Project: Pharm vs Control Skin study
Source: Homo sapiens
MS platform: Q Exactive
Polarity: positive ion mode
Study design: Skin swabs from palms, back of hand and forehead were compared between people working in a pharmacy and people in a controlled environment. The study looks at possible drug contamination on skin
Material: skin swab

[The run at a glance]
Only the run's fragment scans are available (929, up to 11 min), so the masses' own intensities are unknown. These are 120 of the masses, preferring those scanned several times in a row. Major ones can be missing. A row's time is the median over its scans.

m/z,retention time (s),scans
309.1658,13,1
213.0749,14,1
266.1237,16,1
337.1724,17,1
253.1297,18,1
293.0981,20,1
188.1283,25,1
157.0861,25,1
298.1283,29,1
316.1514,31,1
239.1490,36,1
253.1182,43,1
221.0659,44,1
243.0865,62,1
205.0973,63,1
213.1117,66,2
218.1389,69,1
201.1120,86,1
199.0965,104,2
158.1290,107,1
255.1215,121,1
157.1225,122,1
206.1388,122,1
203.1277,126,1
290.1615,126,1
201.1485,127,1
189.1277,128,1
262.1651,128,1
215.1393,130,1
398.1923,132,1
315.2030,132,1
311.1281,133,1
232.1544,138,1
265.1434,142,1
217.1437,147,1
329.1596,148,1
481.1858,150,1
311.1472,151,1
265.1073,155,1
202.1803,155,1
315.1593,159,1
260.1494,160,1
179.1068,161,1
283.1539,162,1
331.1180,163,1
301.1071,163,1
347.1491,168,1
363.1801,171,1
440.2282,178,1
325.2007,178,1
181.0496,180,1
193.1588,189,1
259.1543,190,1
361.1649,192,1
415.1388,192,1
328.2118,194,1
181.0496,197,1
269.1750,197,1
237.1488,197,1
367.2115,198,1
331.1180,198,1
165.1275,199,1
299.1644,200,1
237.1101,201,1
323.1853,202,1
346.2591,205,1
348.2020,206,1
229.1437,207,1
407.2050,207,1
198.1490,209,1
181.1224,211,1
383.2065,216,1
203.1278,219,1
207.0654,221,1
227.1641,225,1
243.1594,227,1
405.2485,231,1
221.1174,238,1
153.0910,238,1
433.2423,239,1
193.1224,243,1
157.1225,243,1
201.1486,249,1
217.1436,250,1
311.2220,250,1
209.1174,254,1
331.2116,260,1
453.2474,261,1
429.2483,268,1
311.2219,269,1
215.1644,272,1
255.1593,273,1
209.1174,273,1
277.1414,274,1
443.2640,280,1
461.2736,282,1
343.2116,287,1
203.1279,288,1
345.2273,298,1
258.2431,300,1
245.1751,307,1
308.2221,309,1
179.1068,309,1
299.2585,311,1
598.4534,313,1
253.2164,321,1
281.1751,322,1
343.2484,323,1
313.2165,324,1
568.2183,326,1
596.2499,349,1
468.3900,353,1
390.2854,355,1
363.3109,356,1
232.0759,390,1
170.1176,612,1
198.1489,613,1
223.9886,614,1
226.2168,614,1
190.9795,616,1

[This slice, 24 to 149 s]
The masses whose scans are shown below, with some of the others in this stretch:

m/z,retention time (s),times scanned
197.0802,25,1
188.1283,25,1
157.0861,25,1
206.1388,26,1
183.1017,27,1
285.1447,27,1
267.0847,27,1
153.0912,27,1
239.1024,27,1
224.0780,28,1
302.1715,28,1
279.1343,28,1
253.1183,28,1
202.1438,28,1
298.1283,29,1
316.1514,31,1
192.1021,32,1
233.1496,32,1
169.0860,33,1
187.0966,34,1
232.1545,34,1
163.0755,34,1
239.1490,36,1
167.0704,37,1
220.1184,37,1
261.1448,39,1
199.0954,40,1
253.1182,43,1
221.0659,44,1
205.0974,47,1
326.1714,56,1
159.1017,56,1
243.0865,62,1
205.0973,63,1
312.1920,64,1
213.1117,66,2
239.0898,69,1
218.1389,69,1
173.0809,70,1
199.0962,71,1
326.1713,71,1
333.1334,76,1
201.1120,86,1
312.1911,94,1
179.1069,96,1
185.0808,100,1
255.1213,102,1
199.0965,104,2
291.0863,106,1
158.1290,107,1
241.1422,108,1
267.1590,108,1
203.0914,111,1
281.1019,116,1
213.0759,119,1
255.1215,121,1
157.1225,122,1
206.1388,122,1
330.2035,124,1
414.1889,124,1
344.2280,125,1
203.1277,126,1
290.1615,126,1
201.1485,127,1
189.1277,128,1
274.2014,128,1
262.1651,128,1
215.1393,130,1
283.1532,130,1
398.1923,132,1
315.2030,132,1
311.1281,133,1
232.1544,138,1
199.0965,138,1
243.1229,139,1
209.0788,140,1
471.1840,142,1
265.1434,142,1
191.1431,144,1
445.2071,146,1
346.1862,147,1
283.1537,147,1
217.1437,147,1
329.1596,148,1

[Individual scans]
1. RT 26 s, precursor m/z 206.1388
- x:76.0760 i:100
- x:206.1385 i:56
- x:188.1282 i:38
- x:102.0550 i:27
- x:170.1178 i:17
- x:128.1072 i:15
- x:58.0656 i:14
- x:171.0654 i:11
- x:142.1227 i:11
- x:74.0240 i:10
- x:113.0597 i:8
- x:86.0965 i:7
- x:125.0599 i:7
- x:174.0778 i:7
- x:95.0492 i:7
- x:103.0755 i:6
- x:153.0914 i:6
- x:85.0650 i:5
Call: Level 3: C9H19NO4 | [M+H]+ | Dexpanthenol or isomer | CC(C)(CO)C(O)C(=O)NCCCO. Class: Lipids and lipid-like molecules > Fatty Acyls.

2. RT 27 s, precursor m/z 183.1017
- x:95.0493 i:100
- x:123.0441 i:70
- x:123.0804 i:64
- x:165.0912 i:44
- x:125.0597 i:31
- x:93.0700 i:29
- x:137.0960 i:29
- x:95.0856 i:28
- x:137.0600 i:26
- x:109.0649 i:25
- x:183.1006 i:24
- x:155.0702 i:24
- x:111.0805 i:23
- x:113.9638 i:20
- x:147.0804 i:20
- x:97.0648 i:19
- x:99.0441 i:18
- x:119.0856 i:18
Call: Precursor ion composition C10H15O3+; no structure assigned.

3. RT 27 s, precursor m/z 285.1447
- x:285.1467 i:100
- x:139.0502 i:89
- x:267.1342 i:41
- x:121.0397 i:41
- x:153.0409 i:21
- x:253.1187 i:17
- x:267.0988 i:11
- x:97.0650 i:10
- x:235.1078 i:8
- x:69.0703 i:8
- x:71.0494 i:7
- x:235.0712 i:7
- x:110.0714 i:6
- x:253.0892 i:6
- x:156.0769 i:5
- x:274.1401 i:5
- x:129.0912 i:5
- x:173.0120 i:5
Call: Mass differences fit H2O to 267.1342, CH4O to 253.1187. By mass alone: 139.0502 C6H7N2O2+, 97.0650 C6H9O+, 71.0494 C4H7O+, 69.0703 C5H9+. Formula candidates: C13H21N2O5+, score 0.92. The first would be C13H20N2O5 as [M+H]+. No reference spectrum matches.

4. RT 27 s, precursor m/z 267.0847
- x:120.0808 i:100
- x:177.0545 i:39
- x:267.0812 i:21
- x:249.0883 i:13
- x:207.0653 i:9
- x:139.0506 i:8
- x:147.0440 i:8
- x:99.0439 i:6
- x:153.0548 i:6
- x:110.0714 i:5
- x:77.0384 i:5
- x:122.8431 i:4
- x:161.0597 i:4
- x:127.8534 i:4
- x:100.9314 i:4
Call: By mass alone: 153.0548 C8H9O3+, 139.0506 C6H7N2O2+, 120.0808 C8H10N+, 110.0714 C5H8N3+, 99.0439 C5H7O2+. Often a marker: 120.0808 (phenylalanine immonium); isomers are possible. Formula: undetermined. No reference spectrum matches.

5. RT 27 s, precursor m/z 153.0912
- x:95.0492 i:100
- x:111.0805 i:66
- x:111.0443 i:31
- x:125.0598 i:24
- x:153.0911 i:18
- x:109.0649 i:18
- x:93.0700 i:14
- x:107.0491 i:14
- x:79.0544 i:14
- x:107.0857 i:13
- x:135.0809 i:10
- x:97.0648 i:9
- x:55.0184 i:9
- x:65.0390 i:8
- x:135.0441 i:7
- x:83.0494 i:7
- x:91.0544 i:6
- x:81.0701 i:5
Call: Ion formula C9H13O2+; adduct and structure open.

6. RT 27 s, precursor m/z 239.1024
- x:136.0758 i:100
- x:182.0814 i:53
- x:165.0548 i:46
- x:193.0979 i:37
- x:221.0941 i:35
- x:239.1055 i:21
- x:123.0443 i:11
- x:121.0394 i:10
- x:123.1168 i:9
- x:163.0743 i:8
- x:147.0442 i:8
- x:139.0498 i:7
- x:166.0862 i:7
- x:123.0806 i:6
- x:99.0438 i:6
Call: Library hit: Gly-Tyr; C11H14N2O4; [M+H]+; NCC(=O)NC(Cc1ccc(O)cc1)C(=O)O. Compound class: Organic acids and derivatives > Carboxylic acids and derivatives.

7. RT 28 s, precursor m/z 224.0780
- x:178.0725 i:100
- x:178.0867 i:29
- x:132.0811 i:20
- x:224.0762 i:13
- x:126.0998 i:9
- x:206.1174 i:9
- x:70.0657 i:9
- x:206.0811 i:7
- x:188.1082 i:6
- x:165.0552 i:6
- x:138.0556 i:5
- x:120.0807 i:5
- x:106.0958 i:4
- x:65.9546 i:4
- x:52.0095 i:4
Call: Mass differences fit CH2O2 to 178.0725. By mass alone: 132.0811 C9H10N+. Formula: undetermined. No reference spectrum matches.

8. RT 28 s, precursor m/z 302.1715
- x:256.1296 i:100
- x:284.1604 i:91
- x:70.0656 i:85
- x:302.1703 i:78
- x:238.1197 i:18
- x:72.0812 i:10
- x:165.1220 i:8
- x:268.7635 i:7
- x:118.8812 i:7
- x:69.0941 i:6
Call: Mass differences fit H2O to 284.1604, C2H6O to 256.1296. Ion formula probably C13H24N3O5+. This ion alone may not settle the call.

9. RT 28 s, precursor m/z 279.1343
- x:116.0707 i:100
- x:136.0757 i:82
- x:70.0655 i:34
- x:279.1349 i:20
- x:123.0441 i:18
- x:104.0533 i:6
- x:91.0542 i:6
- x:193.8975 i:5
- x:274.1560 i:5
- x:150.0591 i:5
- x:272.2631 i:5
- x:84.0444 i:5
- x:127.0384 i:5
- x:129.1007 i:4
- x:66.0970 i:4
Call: Likely tyrosyl-proline, NC(Cc1ccc(O)cc1)C(=O)N1CCCC1C(=O)O or a close isomer (C14H18N2O4, [M+H]+). Likely class: Carboxylic acids and derivatives.

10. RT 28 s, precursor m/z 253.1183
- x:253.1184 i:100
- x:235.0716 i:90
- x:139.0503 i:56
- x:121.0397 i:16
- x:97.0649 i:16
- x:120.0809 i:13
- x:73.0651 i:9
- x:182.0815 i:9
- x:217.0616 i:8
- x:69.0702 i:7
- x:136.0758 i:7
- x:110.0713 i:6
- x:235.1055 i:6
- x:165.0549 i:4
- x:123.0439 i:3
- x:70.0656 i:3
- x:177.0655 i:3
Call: Ion C12H17N2O4+, likely [M+H]+ of C12H16N2O4; structure open.

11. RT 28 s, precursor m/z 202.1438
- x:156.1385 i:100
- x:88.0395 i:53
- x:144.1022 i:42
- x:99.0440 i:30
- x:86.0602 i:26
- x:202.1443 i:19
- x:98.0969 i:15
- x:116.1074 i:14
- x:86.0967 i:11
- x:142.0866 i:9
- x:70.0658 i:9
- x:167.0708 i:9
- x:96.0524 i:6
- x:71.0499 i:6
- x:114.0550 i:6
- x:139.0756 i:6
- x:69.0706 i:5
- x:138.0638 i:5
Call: Ion C10H20NO3+, likely [M+H]+ of C10H19NO3; structure open. Likely class: Carboxylic acids and derivatives.
Chance of each structure for C10H19NO3 [M+H]+:
- CC(=O)CCNC(CC(C)C)C(=O)O (in silico): 0.22
- other: 0.78

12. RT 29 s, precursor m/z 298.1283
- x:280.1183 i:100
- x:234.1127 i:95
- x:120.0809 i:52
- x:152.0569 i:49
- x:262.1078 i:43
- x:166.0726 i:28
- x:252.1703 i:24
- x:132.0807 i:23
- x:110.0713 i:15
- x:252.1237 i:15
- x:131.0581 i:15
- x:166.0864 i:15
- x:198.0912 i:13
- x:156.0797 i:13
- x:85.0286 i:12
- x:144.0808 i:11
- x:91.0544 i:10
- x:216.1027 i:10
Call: Ion C14H20NO6+, likely [M+H]+ of C14H19NO6; structure open. Likely class: Carboxylic acids and derivatives.
Chance of each structure for C14H19NO6 [M+H]+:
- O=C(O)C(Cc1ccccc1)NCC1(O)OCC(O)C1O: 0.24
- O=C(O)C(Cc1ccccc1)NCC(=O)C(O)C(O)CO: 0.19
- other: 0.57

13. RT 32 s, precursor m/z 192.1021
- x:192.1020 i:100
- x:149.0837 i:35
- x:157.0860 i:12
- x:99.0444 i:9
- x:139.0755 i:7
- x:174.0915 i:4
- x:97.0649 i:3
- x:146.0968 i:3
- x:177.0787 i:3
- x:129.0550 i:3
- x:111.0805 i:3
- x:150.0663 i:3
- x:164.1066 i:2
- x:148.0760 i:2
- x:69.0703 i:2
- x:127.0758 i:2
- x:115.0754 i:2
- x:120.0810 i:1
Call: Ion formula C11H14NO2+; adduct and structure open.

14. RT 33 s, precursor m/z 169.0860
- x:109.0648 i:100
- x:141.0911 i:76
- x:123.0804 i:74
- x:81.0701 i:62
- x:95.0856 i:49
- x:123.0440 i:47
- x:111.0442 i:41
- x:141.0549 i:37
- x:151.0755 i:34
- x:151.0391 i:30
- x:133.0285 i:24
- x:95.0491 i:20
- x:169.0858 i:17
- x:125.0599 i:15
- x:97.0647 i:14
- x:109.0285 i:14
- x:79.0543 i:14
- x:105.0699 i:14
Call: Ion formula C9H13O3+; adduct and structure open.

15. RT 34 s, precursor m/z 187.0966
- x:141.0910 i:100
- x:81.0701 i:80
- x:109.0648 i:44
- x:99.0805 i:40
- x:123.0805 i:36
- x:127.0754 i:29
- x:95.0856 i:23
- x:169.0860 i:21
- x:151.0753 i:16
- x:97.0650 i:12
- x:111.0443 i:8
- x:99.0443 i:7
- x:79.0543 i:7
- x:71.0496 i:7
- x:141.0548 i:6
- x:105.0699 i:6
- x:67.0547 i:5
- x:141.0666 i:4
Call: Ion C9H15O4+, likely [M+H]+ of C9H14O4; structure open.

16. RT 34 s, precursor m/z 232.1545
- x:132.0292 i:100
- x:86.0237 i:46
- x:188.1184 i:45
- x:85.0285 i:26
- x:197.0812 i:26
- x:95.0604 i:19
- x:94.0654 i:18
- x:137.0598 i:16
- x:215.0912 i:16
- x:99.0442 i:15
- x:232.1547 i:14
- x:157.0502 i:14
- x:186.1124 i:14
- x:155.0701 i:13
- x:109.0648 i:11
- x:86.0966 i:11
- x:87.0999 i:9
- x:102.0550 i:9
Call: Ion formula C11H22NO4+; adduct and structure open.

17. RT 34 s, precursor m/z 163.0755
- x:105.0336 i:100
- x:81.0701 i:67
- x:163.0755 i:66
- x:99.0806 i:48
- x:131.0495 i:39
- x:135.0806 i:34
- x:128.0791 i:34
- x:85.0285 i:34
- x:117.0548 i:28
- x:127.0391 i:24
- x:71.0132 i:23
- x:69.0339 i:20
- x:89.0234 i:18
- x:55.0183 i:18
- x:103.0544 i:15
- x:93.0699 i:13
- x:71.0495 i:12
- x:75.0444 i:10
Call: Ion formula C10H11O2+; adduct and structure open.

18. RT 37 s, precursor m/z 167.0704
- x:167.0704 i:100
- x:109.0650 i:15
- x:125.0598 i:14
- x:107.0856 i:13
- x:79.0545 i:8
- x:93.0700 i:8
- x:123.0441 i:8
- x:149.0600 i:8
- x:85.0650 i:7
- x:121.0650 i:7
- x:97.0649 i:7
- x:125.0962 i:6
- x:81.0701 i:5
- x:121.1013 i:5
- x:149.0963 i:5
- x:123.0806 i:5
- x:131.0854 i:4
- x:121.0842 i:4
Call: Ion formula C9H11O3+; adduct and structure open.

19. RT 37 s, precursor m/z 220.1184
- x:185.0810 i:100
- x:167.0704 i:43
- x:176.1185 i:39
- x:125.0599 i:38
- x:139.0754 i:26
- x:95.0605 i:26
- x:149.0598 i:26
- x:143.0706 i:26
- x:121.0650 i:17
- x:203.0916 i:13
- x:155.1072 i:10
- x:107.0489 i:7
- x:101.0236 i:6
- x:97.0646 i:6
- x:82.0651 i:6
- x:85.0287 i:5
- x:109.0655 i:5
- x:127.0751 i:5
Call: Ion C9H18NO5+, likely [M+NH4]+ of C9H14O5; structure open.
Chance of each structure for C9H14O5 [M+NH4]+:
- O=C(O)CCC1CCC(CC(=O)O)O1 (in silico): 0.12
- other: 0.88

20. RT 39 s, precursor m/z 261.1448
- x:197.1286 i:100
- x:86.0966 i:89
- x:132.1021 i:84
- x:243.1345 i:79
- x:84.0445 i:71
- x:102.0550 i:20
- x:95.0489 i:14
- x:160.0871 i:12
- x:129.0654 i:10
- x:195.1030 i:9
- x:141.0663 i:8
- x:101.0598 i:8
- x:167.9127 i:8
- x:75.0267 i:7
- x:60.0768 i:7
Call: Ion C11H21N2O5+, likely [M+H]+ of C11H20N2O5; structure open. Likely class: Carboxylic acids and derivatives.
Chance of each structure for C11H20N2O5 [M+H]+:
- glutamylisoleucine, CCC(C)C(NC(=O)C(N)CCC(=O)O)C(=O)O: 0.43
- Glu-Leu, CC(C)CC(NC(=O)C(N)CCC(=O)O)C(=O)O: 0.03
- gamma-Glu-Ile, CCC(C)C(NC(=O)CCC(N)C(=O)O)C(=O)O: 0.03
- other: 0.51

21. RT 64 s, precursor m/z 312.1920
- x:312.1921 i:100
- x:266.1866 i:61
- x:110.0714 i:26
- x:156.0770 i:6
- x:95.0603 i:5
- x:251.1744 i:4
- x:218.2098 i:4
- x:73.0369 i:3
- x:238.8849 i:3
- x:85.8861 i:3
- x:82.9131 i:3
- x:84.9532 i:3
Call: Ion C15H26N3O4+, likely [M+H]+ of C15H25N3O4; structure open. Likely class: Carboxylic acids and derivatives.
Chance of each structure for C15H25N3O4 [M+H]+:
- O=C(CCCCCCCCO)NC(Cc1cnc[nH]1)C(=O)O (in silico): 0.09
- CCCCCC1OC(O)CC1n1cnc(CC(N)C(=O)O)c1: 0.09
- CC(O)CCCCCCC(=O)NC(Cc1cnc[nH]1)C(=O)O (in silico): 0.03
- other: 0.79

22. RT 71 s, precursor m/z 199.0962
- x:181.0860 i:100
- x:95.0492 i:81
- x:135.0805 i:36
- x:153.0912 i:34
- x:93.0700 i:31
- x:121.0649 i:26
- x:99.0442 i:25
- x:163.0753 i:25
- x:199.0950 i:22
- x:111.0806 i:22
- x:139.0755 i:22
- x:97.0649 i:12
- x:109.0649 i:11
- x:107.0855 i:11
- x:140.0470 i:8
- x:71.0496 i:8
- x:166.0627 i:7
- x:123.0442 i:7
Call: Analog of 7,8-dihydroxy-3,5,7-trimethyl-8,8a-dihydro-1H-isochromen-6(7H)-one (CC1=CC2=C(C)C(=O)C(C)(O)C(O)C2CO1); mass difference -26.0157, -C2H2. Likely C10H14O4, observed as [M+H]+. The formula is firmer than the structure.

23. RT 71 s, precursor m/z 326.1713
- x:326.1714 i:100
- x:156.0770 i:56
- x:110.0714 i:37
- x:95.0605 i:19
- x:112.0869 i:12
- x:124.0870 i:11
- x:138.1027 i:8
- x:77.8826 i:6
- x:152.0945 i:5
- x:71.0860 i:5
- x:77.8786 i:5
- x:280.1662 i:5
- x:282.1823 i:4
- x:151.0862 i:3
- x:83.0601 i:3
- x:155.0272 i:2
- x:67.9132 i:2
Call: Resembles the [M+H]+ spectrum of a known compound (CCC(C)C(C)NC(Cc1cnc[nH]1)C(=O)O, m/z 240.1707); the precursor differs by +C3H2O3. Formula C15H23N3O5, [M+H]+. The link is tentative.

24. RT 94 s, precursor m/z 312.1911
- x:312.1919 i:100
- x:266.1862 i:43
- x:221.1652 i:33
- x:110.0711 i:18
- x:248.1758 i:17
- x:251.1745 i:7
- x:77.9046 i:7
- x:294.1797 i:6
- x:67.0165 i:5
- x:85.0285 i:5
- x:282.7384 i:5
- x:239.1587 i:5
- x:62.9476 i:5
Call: Mass differences fit H2O to 294.1797, CH2O2 to 266.1862, CH2O2 + H2O to 248.1758. Ion formula probably C15H26N3O4+. This spectrum alone may not be enough to confirm it.

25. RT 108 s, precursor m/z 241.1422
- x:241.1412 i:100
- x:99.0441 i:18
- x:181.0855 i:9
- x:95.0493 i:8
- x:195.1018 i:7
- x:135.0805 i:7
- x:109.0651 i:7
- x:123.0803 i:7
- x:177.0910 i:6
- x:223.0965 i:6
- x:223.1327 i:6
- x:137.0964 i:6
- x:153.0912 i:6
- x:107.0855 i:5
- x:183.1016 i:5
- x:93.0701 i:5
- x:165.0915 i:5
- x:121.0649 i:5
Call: Mass differences fit H2O to 223.1327. By mass alone: 137.0964 C9H13O+, 135.0805 C9H11O+, 109.0651 C7H9O+, 99.0441 C5H7O2+, 95.0493 C6H7O+. Formula: undetermined. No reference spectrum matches.

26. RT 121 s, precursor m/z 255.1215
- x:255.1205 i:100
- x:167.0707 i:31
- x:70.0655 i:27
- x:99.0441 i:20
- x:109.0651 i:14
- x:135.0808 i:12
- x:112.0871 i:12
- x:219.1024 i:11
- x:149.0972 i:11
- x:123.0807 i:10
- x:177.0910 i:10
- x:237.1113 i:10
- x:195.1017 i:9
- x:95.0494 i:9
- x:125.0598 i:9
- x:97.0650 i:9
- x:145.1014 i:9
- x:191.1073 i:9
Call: Mass differences fit H2O to 237.1113. By mass alone: 167.0707 C9H11O3+, 135.0808 C9H11O+, 109.0651 C7H9O+, 99.0441 C5H7O2+, 70.0655 C4H8N+. Often a marker: 70.0655 (proline immonium); isomers are possible. Formula: undetermined. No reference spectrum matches.

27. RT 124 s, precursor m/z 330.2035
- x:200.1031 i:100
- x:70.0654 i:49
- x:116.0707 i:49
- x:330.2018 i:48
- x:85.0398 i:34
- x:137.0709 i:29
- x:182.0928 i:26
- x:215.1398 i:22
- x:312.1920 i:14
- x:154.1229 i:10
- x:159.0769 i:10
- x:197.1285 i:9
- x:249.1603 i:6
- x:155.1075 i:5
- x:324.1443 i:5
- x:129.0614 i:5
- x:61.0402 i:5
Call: Ion formula C15H28N3O5+; adduct and structure open. Likely class: Carboxylic acids and derivatives.

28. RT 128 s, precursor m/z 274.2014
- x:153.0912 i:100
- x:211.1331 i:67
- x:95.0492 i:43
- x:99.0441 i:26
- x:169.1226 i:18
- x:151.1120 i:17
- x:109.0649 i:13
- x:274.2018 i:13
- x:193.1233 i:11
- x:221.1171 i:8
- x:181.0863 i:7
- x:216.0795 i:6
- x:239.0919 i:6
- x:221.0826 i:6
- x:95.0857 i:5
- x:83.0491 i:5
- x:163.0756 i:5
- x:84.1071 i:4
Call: By mass alone: 169.1226 C10H17O2+, 99.0441 C5H7O2+, 95.0857 C7H11+, 83.0491 C5H7O+. Formula candidates: C14H28NO4+, score 0.48. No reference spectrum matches.

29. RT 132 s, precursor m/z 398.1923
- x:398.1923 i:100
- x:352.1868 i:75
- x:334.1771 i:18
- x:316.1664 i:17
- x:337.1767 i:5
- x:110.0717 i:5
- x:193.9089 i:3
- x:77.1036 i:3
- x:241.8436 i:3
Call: Ion formula probably C18H28N3O7+.

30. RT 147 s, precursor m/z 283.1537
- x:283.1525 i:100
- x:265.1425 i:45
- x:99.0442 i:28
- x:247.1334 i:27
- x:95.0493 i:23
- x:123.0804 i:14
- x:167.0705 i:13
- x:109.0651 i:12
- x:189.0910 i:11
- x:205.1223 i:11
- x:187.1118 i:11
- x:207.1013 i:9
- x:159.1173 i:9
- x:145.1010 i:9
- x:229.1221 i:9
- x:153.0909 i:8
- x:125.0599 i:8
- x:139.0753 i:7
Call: Mass differences fit H2O to 265.1425, 2 H2O to 247.1334, 3 H2O to 229.1221. By mass alone: 167.0705 C9H11O3+, 159.1173 C12H15+, 109.0651 C7H9O+, 99.0442 C5H7O2+, 95.0493 C6H7O+. Formula: undetermined. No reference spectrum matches.

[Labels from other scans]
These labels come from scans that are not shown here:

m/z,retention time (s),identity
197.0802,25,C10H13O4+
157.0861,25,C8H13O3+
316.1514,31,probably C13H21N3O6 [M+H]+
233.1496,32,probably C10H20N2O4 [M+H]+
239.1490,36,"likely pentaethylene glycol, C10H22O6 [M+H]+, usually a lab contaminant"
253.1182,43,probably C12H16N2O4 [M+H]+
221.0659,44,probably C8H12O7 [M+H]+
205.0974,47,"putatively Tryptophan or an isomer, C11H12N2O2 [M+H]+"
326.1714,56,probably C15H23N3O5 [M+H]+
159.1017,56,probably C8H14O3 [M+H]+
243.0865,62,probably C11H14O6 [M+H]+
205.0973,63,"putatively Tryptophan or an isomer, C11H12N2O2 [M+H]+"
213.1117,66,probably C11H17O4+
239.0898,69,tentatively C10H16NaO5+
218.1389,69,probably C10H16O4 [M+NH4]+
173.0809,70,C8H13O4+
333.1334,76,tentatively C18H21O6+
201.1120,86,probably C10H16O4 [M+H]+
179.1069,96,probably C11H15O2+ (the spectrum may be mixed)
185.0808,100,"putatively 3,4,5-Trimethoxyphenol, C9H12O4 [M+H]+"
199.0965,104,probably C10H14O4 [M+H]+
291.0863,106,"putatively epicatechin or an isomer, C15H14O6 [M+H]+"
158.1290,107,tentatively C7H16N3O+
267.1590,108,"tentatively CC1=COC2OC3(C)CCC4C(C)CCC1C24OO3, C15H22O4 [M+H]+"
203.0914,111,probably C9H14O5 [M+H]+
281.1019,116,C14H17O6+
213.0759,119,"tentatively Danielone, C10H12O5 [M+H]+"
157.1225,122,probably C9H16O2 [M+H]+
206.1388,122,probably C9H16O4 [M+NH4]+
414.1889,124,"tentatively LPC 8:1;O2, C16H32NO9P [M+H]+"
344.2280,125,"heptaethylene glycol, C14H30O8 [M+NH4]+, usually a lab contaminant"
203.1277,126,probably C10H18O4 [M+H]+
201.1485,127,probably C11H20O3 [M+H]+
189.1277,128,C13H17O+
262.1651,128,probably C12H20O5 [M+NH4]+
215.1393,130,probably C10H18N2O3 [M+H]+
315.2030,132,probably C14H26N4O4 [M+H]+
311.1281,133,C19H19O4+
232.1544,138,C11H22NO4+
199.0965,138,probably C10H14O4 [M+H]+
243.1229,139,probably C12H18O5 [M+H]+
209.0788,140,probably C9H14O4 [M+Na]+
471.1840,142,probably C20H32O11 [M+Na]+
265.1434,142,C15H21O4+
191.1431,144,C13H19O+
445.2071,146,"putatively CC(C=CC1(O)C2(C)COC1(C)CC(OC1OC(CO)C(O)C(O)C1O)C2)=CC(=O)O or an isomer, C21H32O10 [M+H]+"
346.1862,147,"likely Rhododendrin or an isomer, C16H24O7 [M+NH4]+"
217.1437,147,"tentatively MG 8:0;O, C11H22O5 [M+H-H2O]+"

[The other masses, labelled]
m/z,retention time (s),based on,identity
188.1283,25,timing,probably [M+H-H2O]+ of the molecule that gives 206.1388 (tentatively Dexpanthenol or an isomer)
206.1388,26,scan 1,"tentatively Dexpanthenol or an isomer, C9H19NO4 [M+H]+"
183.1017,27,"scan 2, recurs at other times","C10H15O3+ (perhaps background, or a peak's tail)"
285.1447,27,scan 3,not assigned
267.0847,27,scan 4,not assigned
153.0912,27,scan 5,C9H13O2+
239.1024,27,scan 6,"putatively Gly-Tyr, C11H14N2O4 [M+H]+"
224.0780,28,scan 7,not assigned
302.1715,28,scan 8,tentatively C13H24N3O5+
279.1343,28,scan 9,"likely tyrosyl-proline or an isomer, C14H18N2O4 [M+H]+"
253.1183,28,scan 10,probably C12H16N2O4 [M+H]+
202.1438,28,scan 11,probably C10H19NO3 [M+H]+
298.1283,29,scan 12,probably C14H19NO6 [M+H]+
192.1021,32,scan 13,C11H14NO2+
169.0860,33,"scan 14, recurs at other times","C9H13O3+ (perhaps background, or a peak's tail)"
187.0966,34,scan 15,probably C9H14O4 [M+H]+
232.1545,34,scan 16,C11H22NO4+
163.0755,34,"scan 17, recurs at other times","C10H11O2+ (perhaps background, or a peak's tail)"
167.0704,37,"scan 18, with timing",probably [M+H-2H2O]+ of the molecule that gives 220.1184 (C9H14O5)
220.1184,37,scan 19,probably C9H14O5 [M+NH4]+
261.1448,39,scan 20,probably C11H20N2O5 [M+H]+
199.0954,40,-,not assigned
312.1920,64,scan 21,probably C15H25N3O4 [M+H]+
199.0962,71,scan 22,probably C10H14O4 [M+H]+
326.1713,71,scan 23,probably C15H23N3O5 [M+H]+
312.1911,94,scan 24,tentatively C15H26N3O4+
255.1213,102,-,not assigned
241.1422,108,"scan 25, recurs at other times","not assigned (perhaps background, or a peak's tail)"
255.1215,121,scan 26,not assigned
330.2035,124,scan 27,C15H28N3O5+
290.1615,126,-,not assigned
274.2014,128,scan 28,not assigned
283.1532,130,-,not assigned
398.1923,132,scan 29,tentatively C18H28N3O7+
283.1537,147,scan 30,not assigned
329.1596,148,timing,probably [M+H]+ of the molecule that gives 346.1862 (likely Rhododendrin or an isomer)

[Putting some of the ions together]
- At 26 s, 2 masses probably come from one molecule, tentatively Dexpanthenol or an isomer (C9H19NO4): 206.1388 [M+H]+ and 188.1283 [M+H-H2O]+.
- At 37 s, 2 masses probably come from one molecule, C9H14O5: 220.1184 [M+NH4]+ and 167.0704 [M+H-2H2O]+.
- At 147 s, 2 masses probably come from one molecule, likely Rhododendrin or an isomer (C16H24O7): 346.1862 [M+NH4]+ and 329.1596 [M+H]+.